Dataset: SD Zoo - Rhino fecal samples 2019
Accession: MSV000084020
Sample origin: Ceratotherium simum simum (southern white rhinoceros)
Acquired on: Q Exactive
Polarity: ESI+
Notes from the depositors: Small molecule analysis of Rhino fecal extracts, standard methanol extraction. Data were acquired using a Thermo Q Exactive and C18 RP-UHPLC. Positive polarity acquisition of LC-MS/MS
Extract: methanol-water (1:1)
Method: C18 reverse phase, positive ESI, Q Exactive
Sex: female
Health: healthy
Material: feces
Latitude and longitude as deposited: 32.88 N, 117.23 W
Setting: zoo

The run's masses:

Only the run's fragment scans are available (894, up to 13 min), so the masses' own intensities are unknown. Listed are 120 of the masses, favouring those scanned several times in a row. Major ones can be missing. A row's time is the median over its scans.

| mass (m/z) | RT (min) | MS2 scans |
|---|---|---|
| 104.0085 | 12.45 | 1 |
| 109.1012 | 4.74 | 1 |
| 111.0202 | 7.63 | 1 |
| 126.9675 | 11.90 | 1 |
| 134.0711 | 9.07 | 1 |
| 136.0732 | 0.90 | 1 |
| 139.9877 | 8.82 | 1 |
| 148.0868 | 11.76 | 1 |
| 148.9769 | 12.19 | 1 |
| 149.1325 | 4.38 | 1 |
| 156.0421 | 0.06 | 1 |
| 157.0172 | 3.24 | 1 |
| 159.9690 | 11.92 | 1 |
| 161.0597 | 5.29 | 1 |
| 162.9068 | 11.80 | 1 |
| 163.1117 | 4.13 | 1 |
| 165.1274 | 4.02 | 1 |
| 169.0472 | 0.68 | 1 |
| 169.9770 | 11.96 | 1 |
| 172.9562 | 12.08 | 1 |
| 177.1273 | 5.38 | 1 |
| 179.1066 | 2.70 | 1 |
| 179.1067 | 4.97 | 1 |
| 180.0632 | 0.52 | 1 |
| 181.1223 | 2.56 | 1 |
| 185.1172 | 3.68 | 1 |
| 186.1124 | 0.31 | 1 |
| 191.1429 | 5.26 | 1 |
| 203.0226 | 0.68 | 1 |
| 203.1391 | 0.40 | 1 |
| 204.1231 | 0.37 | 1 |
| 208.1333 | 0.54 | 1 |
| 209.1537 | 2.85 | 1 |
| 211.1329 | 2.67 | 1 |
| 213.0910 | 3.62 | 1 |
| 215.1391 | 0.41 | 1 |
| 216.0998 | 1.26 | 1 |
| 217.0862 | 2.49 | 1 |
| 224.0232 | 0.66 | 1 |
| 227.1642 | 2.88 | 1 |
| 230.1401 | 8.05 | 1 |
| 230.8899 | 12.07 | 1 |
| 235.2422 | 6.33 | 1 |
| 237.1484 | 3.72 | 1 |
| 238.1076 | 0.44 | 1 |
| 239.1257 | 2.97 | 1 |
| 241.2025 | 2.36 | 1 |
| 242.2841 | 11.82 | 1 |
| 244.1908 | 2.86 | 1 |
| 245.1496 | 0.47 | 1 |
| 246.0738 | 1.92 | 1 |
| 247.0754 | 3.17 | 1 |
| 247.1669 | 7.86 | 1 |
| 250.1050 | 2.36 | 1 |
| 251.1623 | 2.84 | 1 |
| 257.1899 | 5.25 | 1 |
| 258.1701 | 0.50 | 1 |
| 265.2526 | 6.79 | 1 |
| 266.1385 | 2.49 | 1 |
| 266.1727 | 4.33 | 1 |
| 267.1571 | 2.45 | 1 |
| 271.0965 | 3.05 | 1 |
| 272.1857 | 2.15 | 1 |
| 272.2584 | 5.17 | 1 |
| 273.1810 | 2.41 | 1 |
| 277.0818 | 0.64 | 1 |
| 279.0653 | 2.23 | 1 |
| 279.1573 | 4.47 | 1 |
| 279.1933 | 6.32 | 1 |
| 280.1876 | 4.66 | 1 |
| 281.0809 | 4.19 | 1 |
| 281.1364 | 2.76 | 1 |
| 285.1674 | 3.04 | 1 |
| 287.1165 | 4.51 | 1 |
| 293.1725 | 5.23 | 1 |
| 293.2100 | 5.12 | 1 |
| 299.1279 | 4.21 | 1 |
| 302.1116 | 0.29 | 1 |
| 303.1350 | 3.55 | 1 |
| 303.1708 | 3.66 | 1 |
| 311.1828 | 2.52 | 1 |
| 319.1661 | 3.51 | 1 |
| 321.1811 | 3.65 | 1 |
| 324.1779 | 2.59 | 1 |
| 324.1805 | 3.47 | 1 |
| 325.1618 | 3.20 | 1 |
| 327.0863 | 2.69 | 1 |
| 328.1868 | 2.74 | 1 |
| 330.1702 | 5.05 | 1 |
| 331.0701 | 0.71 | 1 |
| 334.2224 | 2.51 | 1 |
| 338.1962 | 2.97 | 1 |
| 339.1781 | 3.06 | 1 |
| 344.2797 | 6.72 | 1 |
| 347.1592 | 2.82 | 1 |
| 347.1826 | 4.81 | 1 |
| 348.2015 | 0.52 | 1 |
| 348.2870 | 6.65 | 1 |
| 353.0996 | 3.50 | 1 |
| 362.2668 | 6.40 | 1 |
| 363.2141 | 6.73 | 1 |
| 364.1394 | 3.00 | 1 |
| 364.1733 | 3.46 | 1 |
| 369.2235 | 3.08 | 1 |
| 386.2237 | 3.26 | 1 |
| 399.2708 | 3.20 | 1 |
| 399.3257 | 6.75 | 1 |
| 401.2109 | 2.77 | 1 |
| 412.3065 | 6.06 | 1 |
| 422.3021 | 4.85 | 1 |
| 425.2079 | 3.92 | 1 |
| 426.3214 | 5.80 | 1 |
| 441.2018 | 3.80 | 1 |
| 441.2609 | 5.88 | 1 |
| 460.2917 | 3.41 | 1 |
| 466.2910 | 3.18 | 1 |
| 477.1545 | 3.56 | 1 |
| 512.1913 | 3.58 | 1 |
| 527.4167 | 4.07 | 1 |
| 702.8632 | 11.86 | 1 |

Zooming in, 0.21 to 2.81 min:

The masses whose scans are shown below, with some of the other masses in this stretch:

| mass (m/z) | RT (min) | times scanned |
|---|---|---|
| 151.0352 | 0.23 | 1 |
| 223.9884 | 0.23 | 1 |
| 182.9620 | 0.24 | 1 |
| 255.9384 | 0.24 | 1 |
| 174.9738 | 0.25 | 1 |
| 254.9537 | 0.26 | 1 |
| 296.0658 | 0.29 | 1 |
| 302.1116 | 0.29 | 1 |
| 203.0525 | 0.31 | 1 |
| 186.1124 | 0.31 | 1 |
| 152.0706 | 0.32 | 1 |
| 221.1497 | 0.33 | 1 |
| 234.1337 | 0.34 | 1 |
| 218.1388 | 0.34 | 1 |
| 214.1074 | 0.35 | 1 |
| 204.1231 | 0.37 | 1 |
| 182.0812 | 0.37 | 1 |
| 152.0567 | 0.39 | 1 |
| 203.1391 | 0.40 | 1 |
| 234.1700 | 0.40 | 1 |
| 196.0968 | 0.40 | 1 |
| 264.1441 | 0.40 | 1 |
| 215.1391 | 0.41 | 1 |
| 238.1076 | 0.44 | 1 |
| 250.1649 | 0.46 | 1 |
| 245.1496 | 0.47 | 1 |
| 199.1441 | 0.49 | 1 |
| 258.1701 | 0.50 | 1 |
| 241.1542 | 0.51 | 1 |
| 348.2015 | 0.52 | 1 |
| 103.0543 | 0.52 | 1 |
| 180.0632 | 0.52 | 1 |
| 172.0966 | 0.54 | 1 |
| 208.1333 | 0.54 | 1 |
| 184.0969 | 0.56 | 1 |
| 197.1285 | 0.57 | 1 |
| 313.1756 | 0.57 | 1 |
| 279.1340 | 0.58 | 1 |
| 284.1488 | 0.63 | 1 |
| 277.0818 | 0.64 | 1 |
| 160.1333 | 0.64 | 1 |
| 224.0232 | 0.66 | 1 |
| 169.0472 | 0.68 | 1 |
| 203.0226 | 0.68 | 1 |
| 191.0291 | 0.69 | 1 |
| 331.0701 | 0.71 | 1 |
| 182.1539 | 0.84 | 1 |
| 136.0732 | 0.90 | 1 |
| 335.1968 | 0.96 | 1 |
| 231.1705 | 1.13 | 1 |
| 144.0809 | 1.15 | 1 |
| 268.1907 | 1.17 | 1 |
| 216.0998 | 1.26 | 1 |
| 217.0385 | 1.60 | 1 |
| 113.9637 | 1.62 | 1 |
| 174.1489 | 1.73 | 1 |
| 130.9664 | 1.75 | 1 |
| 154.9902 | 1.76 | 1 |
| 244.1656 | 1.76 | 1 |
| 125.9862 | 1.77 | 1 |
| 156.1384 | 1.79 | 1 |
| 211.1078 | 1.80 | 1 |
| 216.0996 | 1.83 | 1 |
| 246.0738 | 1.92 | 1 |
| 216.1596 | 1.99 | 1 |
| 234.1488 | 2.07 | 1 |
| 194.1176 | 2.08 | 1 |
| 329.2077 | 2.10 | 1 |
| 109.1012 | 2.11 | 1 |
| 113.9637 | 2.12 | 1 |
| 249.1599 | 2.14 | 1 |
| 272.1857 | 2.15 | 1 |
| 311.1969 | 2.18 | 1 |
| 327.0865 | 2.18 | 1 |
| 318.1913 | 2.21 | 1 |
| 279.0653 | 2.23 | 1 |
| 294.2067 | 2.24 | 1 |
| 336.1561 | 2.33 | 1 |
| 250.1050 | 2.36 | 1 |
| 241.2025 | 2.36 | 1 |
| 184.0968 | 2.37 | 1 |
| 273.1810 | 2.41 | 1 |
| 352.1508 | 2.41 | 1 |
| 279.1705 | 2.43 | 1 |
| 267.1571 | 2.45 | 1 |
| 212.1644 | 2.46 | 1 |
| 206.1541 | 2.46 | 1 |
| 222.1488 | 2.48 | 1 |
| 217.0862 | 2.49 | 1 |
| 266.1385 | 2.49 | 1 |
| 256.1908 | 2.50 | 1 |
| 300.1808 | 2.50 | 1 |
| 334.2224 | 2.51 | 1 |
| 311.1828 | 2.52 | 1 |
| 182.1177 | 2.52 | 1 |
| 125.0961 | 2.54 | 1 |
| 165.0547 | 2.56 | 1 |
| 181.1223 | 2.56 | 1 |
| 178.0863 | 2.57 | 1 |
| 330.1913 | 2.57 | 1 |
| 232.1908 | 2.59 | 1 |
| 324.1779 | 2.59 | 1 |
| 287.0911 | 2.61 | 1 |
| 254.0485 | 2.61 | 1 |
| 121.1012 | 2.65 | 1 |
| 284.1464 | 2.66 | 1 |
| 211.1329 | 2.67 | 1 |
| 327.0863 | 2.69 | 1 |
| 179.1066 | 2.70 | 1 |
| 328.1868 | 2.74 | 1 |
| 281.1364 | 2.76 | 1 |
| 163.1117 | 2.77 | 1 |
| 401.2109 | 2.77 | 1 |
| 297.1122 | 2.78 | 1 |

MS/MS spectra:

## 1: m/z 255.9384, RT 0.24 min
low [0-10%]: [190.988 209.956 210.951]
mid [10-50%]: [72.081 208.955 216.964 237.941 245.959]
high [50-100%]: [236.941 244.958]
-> Reads as inorganic or metal-containing ion.

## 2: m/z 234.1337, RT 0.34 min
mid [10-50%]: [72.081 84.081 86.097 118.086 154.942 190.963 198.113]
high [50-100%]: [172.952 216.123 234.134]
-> Ion C10H20NO5+, likely [M+H]+ of C10H19NO5; structure open.
Peaks: m/z 234.134 C10H20NO5+ (precursor); m/z 216.123 C10H18NO4+ loss of H2O; m/z 198.113 C10H16NO3+ loss of 2 H2O; m/z 118.086 C5H12NO2+; m/z 86.097 C5H12N+; m/z 84.081 C5H10N+; m/z 72.081 C4H10N+

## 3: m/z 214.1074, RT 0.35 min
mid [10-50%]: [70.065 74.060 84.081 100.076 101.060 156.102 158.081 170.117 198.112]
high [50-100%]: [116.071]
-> Ion formula C10H16NO4+; adduct and structure open.
Peaks: m/z 170.117 C9H16NO2+ loss of CO2; m/z 158.081 C7H12NO3+ loss of C3H4O; m/z 156.102 C8H14NO2+ loss of C2H2O2; m/z 116.071 C5H10NO2+ loss of C5H6O2; m/z 101.060 C5H9O2+; m/z 100.076 C5H10NO+; m/z 84.081 C5H10N+; m/z 74.060 C3H8NO+; m/z 70.065 C4H8N+

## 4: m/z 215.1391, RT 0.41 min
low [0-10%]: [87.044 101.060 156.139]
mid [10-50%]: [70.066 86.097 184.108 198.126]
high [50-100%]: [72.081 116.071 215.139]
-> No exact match. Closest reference: H-thr-pro-oh, CC(O)C(N)C(=O)N1CCCC1C(=O)O ([M+H]+ 217.1183), shifted by -1.9793 (+CH2 -O). Ion C10H19N2O3+, neutral C10H18N2O3. Treat the relationship as a lead only.
Peaks: m/z 215.139 C10H19N2O3+ (precursor); m/z 116.071 C5H10NO2+ loss of C5H9NO; m/z 86.097 C5H12N+; m/z 72.081 C4H10N+; m/z 70.066 C4H8N+

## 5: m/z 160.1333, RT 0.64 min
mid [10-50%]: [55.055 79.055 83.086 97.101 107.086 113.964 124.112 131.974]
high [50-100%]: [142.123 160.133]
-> Ion formula C8H18NO2+; adduct and structure open. Likely class: Fatty Acyls.
Peaks: m/z 160.133 C8H18NO2+ (precursor); m/z 142.123 C8H16NO+ loss of H2O; m/z 124.112 C8H14N+ loss of 2 H2O; m/z 107.086 C8H11+ loss of 2 H2O + NH3; m/z 97.101 C7H13+ loss of CH5NO2; m/z 83.086 C6H11+ loss of C2H7NO2; m/z 79.055 C6H7+; m/z 55.055 C4H7+

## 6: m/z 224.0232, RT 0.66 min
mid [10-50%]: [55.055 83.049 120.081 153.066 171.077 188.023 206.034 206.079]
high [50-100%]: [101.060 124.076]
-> Low-mass fragments fit 101.060 C5H9O2+, 83.049 C5H7O+, 55.055 C4H7+. No formula scored well. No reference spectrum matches.

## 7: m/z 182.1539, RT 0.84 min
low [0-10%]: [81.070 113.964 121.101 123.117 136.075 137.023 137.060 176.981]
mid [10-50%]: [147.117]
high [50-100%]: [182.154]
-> Ion formula C11H20NO+; adduct and structure open.
Peaks: m/z 182.154 C11H20NO+ (precursor); m/z 147.117 C11H15+ loss of H2O + NH3; m/z 123.117 C9H15+ loss of C2H5NO; m/z 121.101 C9H13+ loss of C2H7NO; m/z 81.070 C6H9+

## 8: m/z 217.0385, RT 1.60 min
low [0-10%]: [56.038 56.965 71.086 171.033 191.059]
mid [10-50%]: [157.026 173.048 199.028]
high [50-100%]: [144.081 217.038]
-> Precursor loses H2O to 199.028, CO2 to 173.048. No formula scored well. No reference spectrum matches.

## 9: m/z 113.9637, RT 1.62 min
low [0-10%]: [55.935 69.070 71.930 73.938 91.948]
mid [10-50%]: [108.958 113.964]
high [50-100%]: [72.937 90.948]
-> Probably not a sample metabolite as such: iron adduct ion, FeC2H4NO+.

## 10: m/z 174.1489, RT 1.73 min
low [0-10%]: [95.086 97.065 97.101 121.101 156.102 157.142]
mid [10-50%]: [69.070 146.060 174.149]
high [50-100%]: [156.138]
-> Tentatively 9-aminononanoic acid, NCCCCCCCCC(=O)O (C9H19NO2, [M+H]+).
Peaks: m/z 174.149 C9H20NO2+ (precursor); m/z 156.138 C9H18NO+ loss of H2O; m/z 121.101 C9H13+ loss of 2 H2O + NH3; m/z 97.101 C7H13+ loss of C2H7NO2; m/z 97.065 C6H9O+; m/z 95.086 C7H11+; m/z 69.070 C5H9+
Structure candidates for C9H19NO2 [M+H]+, most likely first: 9-aminononanoic acid, NCCCCCCCCC(=O)O (0.64); not listed (0.36)

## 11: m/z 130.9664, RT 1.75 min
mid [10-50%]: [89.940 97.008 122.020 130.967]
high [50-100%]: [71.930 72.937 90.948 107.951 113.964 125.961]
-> Probably not a sample metabolite as such: iron adduct ion, FeC2H5NO2+.

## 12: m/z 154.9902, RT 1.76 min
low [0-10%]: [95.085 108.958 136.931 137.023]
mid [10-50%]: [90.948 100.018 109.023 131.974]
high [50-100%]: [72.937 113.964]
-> Reads as inorganic or metal-containing ion.

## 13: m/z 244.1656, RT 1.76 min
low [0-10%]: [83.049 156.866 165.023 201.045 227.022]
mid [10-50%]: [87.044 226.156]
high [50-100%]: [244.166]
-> Ion formula probably C11H22N3O3+.
Peaks: m/z 244.166 C11H22N3O3+ (precursor); m/z 226.156 C11H20N3O2+ loss of H2O; m/z 87.044 C4H7O2+; m/z 83.049 C5H7O+

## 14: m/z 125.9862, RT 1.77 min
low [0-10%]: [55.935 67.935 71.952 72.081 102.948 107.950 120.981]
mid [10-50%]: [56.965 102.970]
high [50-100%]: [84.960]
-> Probably not a sample metabolite as such: calcium adduct ion, CaC3H4NO2+.

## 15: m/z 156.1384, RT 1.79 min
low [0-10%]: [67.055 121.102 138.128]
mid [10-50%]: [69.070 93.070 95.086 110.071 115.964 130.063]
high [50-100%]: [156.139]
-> Ion formula C9H18NO+; adduct and structure open.
Peaks: m/z 156.139 C9H18NO+ (precursor); m/z 138.128 C9H16N+ loss of H2O; m/z 121.102 C9H13+ loss of H2O + NH3; m/z 95.086 C7H11+ loss of C2H7NO; m/z 93.070 C7H9+; m/z 69.070 C5H9+ loss of C4H9NO; m/z 67.055 C5H7+ loss of C4H11NO
Structure candidates for C9H19NO2 [M+H-H2O]+, most likely first: 9-aminononanoic acid, NCCCCCCCCC(=O)O (0.39); not listed (0.61)

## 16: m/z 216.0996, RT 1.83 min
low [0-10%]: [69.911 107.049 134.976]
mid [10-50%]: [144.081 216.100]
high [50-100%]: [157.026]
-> Ion C11H15NNaO2+, likely [M+Na]+ of C11H15NO2; structure open.
Peaks: m/z 216.100 C11H15NNaO2+ (precursor); m/z 157.026 C8H6NaO2+ loss of C3H9N; m/z 144.081 C10H10N+; m/z 107.049 C7H7O+

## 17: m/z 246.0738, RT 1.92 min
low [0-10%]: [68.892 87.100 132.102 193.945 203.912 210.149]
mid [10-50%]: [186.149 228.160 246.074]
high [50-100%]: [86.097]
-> Low-mass fragments fit 86.097 C5H12N+. Often a marker: 86.097 (leucine or isoleucine immonium); isomers are possible. Ranked ion formulas (unconfirmed): C6H17NO7P+, score 0.31. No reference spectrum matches.

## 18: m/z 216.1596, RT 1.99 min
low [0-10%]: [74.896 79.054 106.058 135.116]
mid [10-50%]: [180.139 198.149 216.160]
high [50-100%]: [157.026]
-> Ion formula probably C11H22NO3+. Some main peaks are unassigned, so the spectrum may be mixed.

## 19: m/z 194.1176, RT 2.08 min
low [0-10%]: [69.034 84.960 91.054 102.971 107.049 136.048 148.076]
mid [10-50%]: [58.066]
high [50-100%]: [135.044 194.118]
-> Tentatively (4-carboxyphenyl)methyl-trimethylazanium, C[N+](C)(C)Cc1ccc(C(=O)O)cc1 (C11H16NO2, [M]+).
Peaks: m/z 194.118 C11H16NO2+ (precursor); m/z 135.044 C8H7O2+ loss of C3H9N; m/z 107.049 C7H7O+ loss of C4H9NO; m/z 91.054 C7H7+; m/z 58.066 C3H8N+
Structure candidates for C11H16NO2 [M]+, most likely first: (4-carboxyphenyl)methyl-trimethylazanium, C[N+](C)(C)Cc1ccc(C(=O)O)cc1 (0.56); (3-carboxyphenyl)methyl-trimethylazanium, C[N+](C)(C)Cc1cccc(C(=O)O)c1 (0.06); not listed (0.38)

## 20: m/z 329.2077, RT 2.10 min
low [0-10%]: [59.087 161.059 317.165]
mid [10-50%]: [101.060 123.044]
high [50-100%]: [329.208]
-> Ion formula probably C16H29N2O5+. This scan alone may not settle the call.
Peaks: m/z 329.208 C16H29N2O5+ (precursor); m/z 161.059 C10H9O2+; m/z 123.044 C7H7O2+; m/z 101.060 C5H9O2+
Structure candidates for C16H28N2O5 [M+H]+, most likely first: CC(C)CC(NC(=O)OC(C)(C)C)C(=O)N1CCCC1C(=O)O (0.17); not listed (0.83)

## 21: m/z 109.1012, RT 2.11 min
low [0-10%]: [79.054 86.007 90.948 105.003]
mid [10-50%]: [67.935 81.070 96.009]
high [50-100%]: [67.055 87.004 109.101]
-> Ion formula C8H13+; adduct and structure open. This scan alone may not settle the call.

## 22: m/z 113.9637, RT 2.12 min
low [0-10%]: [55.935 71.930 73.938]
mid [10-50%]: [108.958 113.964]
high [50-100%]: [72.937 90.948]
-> Probably not a sample metabolite as such: iron adduct ion, FeC2H4NO+.

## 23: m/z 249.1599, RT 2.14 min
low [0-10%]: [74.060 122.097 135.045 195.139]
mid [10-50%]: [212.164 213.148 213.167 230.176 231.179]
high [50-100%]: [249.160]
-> Low-mass fragments fit 122.097 C8H12N+, 74.060 C3H8NO+. No formula scored well. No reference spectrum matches.

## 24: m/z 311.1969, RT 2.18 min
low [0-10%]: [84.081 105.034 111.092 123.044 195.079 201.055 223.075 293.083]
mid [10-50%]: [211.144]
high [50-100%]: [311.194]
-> Low-mass fragments fit 123.044 C7H7O2+, 111.092 C6H11N2+, 84.081 C5H10N+. Often a marker: 84.081 (lysine or pipecolate immonium); isomers are possible. No formula scored well. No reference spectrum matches.

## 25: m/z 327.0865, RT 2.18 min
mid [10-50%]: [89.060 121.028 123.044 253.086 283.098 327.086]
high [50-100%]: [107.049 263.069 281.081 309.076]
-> Ion C18H15O6+, likely [M+H]+ of C18H14O6; structure open.
Peaks: m/z 327.086 C18H15O6+ (precursor); m/z 309.076 C18H13O5+ loss of H2O; m/z 283.098 C17H15O4+ loss of CO2; m/z 281.081 C17H13O4+ loss of CH2O2; m/z 253.086 C16H13O3+ loss of C2H2O3; m/z 123.044 C7H7O2+; m/z 121.028 C7H5O2+; m/z 107.049 C7H7O+
Structure candidates for C18H14O6 [M+H]+, most likely first: O=C1OC(c2ccc(O)cc2)C(C(=O)O)C1=Cc1ccc(O)cc1 (0.06); O=C1OC(c2ccc(O)cc2)C2C(=O)OC(c3ccc(O)cc3)C12 (0.06); not listed (0.88)

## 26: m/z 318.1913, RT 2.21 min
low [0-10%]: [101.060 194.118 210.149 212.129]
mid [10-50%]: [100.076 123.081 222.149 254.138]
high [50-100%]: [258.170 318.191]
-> Ion formula probably C15H28NO6+.
Peaks: m/z 318.191 C15H28NO6+ (precursor); m/z 258.170 C13H24NO4+ loss of C2H4O2; m/z 254.138 C13H20NO4+; m/z 222.149 C13H20NO2+; m/z 212.129 C11H18NO3+; m/z 210.149 C12H20NO2+; m/z 123.081 C8H11O+; m/z 101.060 C5H9O2+; m/z 100.076 C5H10NO+

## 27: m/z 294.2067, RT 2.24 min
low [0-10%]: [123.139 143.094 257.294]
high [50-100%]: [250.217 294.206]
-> Ion C17H28NO3+, likely [M+H]+ of C17H27NO3; structure open.
Peaks: m/z 294.206 C17H28NO3+ (precursor); m/z 250.217 C16H28NO+ loss of CO2

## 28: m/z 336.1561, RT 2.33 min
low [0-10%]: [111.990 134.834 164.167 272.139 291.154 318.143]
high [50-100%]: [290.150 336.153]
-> Precursor loses CH2O2 to 290.150. Ranked ion formulas (unconfirmed): C16H22N3O5+, score 0.62. If right, neutral C16H21N3O5, [M+H]+. If C16H22N3O5+: fragments: 290.150 C15H20N3O3+, 272.139 C15H18N3O2+. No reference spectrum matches.

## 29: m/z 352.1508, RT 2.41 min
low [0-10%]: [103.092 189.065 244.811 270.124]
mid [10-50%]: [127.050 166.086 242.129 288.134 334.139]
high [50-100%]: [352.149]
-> Ion C16H22N3O6+, likely [M+H]+ of C16H21N3O6; structure open. This scan alone may not settle the call.
Peaks: m/z 352.149 C16H22N3O6+ (precursor); m/z 288.134 C15H18N3O3+ loss of CH2O2 + H2O; m/z 270.124 C15H16N3O2+; m/z 242.129 C14H16N3O+; m/z 189.065 C10H9N2O2+; m/z 166.086 C9H12NO2+; m/z 127.050 C5H7N2O2+

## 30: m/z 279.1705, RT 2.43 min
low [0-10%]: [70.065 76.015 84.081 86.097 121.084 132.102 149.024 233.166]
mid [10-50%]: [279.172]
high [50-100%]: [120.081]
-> Putatively H-Phe-Leu-OH (C15H22N2O3, [M+H]+): c1cccc(CC(N)C(=O)NC(CC(C)C)C(=O)O)c1 Could also be Phenylalanylisoleucine (CCC(C)C(NC(=O)C(N)Cc1ccccc1)C(=O)O). Compound class: Carboxylic acids and derivatives.
Peaks: m/z 279.172 C15H23N2O3+ (precursor); m/z 132.102 C6H14NO2+; m/z 120.081 C8H10N+; m/z 86.097 C5H12N+; m/z 84.081 C5H10N+; m/z 70.065 C4H8N+

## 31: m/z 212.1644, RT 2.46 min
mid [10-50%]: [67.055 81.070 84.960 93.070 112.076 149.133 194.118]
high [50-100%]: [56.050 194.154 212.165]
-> Ion formula C12H22NO2+; adduct and structure open.
Peaks: m/z 212.165 C12H22NO2+ (precursor); m/z 194.154 C12H20NO+ loss of H2O; m/z 149.133 C11H17+ loss of CH5NO2; m/z 112.076 C6H10NO+; m/z 93.070 C7H9+; m/z 81.070 C6H9+; m/z 67.055 C5H7+; m/z 56.050 C3H6N+

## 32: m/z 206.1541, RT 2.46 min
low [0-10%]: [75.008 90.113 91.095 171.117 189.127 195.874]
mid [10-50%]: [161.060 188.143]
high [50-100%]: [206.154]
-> Ion C13H20NO+, likely [M+H]+ of C13H19NO; structure open.
Peaks: m/z 206.154 C13H20NO+ (precursor); m/z 189.127 C13H17O+ loss of NH3; m/z 188.143 C13H18N+ loss of H2O; m/z 171.117 C13H15+ loss of H2O + NH3

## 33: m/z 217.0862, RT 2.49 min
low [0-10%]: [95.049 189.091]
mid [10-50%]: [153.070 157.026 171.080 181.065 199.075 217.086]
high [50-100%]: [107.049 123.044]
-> Ion formula probably C13H13O3+.
Peaks: m/z 217.086 C13H13O3+ (precursor); m/z 199.075 C13H11O2+ loss of H2O; m/z 189.091 C12H13O2+ loss of CO; m/z 181.065 C13H9O+ loss of 2 H2O; m/z 171.080 C12H11O+ loss of CH2O2; m/z 153.070 C12H9+ loss of CH2O2 + H2O; m/z 123.044 C7H7O2+ loss of C6H6O; m/z 107.049 C7H7O+; m/z 95.049 C6H7O+

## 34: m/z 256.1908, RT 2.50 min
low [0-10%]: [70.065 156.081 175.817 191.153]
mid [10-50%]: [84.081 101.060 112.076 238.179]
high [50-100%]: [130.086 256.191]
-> Ion C14H26NO3+, likely [M+H]+ of C14H25NO3; structure open. Likely class: Pyrrolidines.
Peaks: m/z 256.191 C14H26NO3+ (precursor); m/z 238.179 C14H24NO2+ loss of H2O; m/z 130.086 C6H12NO2+; m/z 112.076 C6H10NO+; m/z 101.060 C5H9O2+; m/z 84.081 C5H10N+; m/z 70.065 C4H8N+

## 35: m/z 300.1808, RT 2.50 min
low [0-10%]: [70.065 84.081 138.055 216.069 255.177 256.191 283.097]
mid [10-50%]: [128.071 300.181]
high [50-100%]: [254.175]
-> Ion formula C15H26NO5+; adduct and structure open. Likely class: Carboxylic acids and derivatives.
Peaks: m/z 300.181 C15H26NO5+ (precursor); m/z 256.191 C14H26NO3+ loss of CO2; m/z 254.175 C14H24NO3+ loss of CH2O2; m/z 138.055 C7H8NO2+; m/z 128.071 C6H10NO2+; m/z 84.081 C5H10N+; m/z 70.065 C4H8N+

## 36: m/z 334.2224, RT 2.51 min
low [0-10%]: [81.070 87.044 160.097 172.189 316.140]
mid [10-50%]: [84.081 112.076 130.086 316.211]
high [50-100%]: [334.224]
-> Ion formula probably C16H32NO6+.
Peaks: m/z 334.224 C16H32NO6+ (precursor); m/z 160.097 C7H14NO3+; m/z 130.086 C6H12NO2+; m/z 112.076 C6H10NO+; m/z 87.044 C4H7O2+; m/z 84.081 C5H10N+; m/z 81.070 C6H9+

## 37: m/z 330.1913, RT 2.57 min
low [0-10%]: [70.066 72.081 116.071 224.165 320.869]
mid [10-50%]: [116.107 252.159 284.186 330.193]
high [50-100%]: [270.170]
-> Ion C16H28NO6+, likely [M+H]+ of C16H27NO6; structure open.
Peaks: m/z 330.193 C16H28NO6+ (precursor); m/z 284.186 C15H26NO4+ loss of CH2O2; m/z 270.170 C14H24NO4+ loss of C2H4O2; m/z 252.159 C14H22NO3+ loss of C2H6O3; m/z 224.165 C13H22NO2+; m/z 116.107 C6H14NO+; m/z 116.071 C5H10NO2+; m/z 72.081 C4H10N+; m/z 70.066 C4H8N+

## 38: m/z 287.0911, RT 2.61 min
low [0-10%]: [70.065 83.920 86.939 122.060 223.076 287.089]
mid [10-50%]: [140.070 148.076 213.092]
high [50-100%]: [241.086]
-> Precursor loses CH2O2 to 241.086, C2H2O3 to 213.092. Ranked ion formulas (unconfirmed): C16H15O5+, score 0.93. If right, neutral C16H14O5, [M+H]+. If C16H15O5+: assigned product ions: 241.086 C15H13O3+, 223.076 C15H11O2+, 213.092 C14H13O2+. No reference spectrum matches.

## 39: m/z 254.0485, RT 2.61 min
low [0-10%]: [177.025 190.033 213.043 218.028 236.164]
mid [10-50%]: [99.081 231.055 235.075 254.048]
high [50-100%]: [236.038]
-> Precursor loses H2O to 236.038. Ranked ion formulas (unconfirmed): C11H12NO4S+, score 0.79. If right, neutral C11H11NO4S, [M+H]+. If C11H12NO4S+: fragments: 236.038 C11H10NO3S+, 218.028 C11H8NO2S+, 190.033 C10H8NOS+. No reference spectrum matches.

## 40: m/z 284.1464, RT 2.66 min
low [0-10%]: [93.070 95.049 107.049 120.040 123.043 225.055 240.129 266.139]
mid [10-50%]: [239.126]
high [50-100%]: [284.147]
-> Precursor loses CH3NO to 239.126. Low-mass fragments fit 93.070 C7H9+. No formula scored well. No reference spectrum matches.

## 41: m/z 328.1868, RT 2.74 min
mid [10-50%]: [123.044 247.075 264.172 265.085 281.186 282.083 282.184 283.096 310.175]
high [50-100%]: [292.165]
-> Precursor loses H2O to 310.175, 2 H2O to 292.165. Low-mass fragments fit 123.044 C7H7O2+. No formula scored well. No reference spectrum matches.

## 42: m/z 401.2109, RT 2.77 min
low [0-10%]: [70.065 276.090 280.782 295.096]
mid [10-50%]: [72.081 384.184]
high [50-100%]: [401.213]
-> Precursor loses NH3 to 384.184. Low-mass fragments fit 72.081 C4H10N+, 70.065 C4H8N+. Often a marker: 70.065 (proline immonium); isomers are possible. No formula scored well. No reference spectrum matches.

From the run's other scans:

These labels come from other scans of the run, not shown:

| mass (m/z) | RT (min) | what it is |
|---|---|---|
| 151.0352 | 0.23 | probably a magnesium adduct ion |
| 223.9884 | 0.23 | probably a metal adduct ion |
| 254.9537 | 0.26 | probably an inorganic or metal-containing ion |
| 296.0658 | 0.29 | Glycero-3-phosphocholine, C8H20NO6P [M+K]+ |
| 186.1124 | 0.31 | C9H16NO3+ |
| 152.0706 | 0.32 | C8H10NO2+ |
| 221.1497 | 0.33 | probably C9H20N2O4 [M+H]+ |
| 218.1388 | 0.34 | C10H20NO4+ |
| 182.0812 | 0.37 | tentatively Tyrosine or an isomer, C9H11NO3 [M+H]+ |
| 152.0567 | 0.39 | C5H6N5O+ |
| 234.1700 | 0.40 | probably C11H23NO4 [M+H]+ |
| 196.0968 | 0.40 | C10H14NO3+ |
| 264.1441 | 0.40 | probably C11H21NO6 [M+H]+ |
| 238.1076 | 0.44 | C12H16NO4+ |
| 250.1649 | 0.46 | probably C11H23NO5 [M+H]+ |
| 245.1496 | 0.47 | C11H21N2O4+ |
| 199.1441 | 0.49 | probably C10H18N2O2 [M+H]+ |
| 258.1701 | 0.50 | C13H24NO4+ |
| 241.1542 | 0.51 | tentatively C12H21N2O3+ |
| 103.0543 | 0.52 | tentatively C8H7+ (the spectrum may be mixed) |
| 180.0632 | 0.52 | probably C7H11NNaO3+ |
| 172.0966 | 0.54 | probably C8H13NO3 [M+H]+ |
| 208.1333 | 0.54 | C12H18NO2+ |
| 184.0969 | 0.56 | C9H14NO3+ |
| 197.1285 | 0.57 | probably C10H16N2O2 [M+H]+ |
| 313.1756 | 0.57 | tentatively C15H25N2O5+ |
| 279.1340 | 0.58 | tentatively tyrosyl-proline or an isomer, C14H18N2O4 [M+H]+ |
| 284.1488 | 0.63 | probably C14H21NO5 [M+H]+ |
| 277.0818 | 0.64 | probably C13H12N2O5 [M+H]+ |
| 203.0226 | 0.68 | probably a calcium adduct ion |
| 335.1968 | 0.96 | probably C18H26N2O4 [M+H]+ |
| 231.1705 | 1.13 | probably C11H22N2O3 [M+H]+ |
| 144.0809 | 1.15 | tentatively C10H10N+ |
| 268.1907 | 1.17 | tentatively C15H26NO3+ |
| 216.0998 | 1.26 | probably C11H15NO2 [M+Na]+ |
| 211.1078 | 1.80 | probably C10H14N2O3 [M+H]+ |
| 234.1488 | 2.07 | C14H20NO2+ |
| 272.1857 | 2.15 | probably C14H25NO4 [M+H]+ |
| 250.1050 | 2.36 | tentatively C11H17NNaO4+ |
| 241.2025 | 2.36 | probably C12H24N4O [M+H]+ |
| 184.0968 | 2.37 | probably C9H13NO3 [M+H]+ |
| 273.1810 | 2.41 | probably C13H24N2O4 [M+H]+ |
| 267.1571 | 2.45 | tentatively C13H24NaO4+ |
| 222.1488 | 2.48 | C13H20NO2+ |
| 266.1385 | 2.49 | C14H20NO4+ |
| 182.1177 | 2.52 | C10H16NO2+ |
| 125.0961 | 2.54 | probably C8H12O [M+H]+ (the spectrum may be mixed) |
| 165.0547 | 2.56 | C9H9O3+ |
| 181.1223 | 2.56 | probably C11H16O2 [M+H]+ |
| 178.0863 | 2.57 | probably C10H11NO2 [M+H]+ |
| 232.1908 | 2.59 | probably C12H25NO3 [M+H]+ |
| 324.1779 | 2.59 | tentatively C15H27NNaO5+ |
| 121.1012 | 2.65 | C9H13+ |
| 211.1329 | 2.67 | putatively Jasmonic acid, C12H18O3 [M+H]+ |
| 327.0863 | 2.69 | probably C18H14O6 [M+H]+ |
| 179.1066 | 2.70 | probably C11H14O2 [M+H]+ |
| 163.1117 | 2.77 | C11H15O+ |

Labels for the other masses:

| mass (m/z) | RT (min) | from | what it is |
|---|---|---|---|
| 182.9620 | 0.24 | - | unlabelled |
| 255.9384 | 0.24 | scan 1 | probably an inorganic or metal-containing ion |
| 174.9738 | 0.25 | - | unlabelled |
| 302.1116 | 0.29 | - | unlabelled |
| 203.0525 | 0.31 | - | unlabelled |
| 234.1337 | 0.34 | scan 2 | probably C10H19NO5 [M+H]+ |
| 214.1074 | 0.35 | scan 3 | C10H16NO4+ |
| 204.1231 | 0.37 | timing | probably [M+H-NH3]+ of the molecule that gives 221.1497 (C9H20N2O4) |
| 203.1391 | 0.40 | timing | probably [M+H-H2O]+ of the molecule that gives 221.1497 (C9H20N2O4) |
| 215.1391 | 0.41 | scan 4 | probably C10H18N2O3 [M+H]+ |
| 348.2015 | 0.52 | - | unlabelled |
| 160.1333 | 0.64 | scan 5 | C8H18NO2+ |
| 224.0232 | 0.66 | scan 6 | unlabelled |
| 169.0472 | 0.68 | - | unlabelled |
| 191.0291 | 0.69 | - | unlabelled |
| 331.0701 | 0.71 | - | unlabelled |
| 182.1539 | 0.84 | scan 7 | C11H20NO+ |
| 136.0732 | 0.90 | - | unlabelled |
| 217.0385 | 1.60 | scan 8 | unlabelled |
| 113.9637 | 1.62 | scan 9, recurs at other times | probably an iron adduct ion (perhaps background, or a peak's tail) |
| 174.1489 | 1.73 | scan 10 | tentatively 9-aminononanoic acid, C9H19NO2 [M+H]+ |
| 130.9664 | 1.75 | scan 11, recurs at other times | probably an iron adduct ion (perhaps background, or a peak's tail) |
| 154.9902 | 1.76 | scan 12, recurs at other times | probably an inorganic or metal-containing ion (perhaps background, or a peak's tail) |
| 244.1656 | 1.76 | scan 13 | tentatively C11H22N3O3+ |
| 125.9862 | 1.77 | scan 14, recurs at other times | probably a calcium adduct ion (perhaps background, or a peak's tail) |
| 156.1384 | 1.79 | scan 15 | C9H18NO+ |
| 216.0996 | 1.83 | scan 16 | probably C11H15NO2 [M+Na]+ |
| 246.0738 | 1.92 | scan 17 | unlabelled |
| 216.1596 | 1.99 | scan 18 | tentatively C11H22NO3+ (the spectrum may be mixed) |
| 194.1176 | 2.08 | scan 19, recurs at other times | tentatively (4-carboxyphenyl)methyl-trimethylazanium, C11H16NO2 [M]+, usually a lab contaminant (perhaps background, or a peak's tail) |
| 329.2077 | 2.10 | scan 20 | tentatively C16H29N2O5+ |
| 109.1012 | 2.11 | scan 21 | probably C8H13+ |
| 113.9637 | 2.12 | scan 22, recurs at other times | probably an iron adduct ion (perhaps background, or a peak's tail) |
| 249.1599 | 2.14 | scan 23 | unlabelled |
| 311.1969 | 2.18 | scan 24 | unlabelled |
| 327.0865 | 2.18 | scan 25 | probably C18H14O6 [M+H]+ |
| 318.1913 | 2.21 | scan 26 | tentatively C15H28NO6+ |
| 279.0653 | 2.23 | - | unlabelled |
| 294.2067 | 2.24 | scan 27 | probably C17H27NO3 [M+H]+ |
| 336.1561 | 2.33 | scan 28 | unlabelled |
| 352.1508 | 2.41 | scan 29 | probably C16H21N3O6 [M+H]+ |
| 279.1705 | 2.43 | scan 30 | putatively H-Phe-Leu-OH or an isomer, C15H22N2O3 [M+H]+ |
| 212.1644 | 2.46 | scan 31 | C12H22NO2+ |
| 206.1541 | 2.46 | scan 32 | probably C13H19NO [M+H]+ |
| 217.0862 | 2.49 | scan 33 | tentatively C13H13O3+ |
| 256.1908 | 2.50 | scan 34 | probably C14H25NO3 [M+H]+ |
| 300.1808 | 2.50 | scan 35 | C15H26NO5+ |
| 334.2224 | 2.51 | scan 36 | tentatively C16H32NO6+ |
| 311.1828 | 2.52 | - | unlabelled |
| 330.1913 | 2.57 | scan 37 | probably C16H27NO6 [M+H]+ |
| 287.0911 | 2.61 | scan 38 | unlabelled |
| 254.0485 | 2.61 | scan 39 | unlabelled |
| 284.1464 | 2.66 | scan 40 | unlabelled |
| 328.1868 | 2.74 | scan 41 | unlabelled |
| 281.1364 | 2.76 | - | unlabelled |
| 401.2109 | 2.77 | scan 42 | unlabelled |
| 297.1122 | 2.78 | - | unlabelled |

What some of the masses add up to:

- At 0.33 min, 3 masses probably come from one molecule, C9H20N2O4: 221.1497 [M+H]+, 203.1391 [M+H-H2O]+ and 204.1231 [M+H-NH3]+.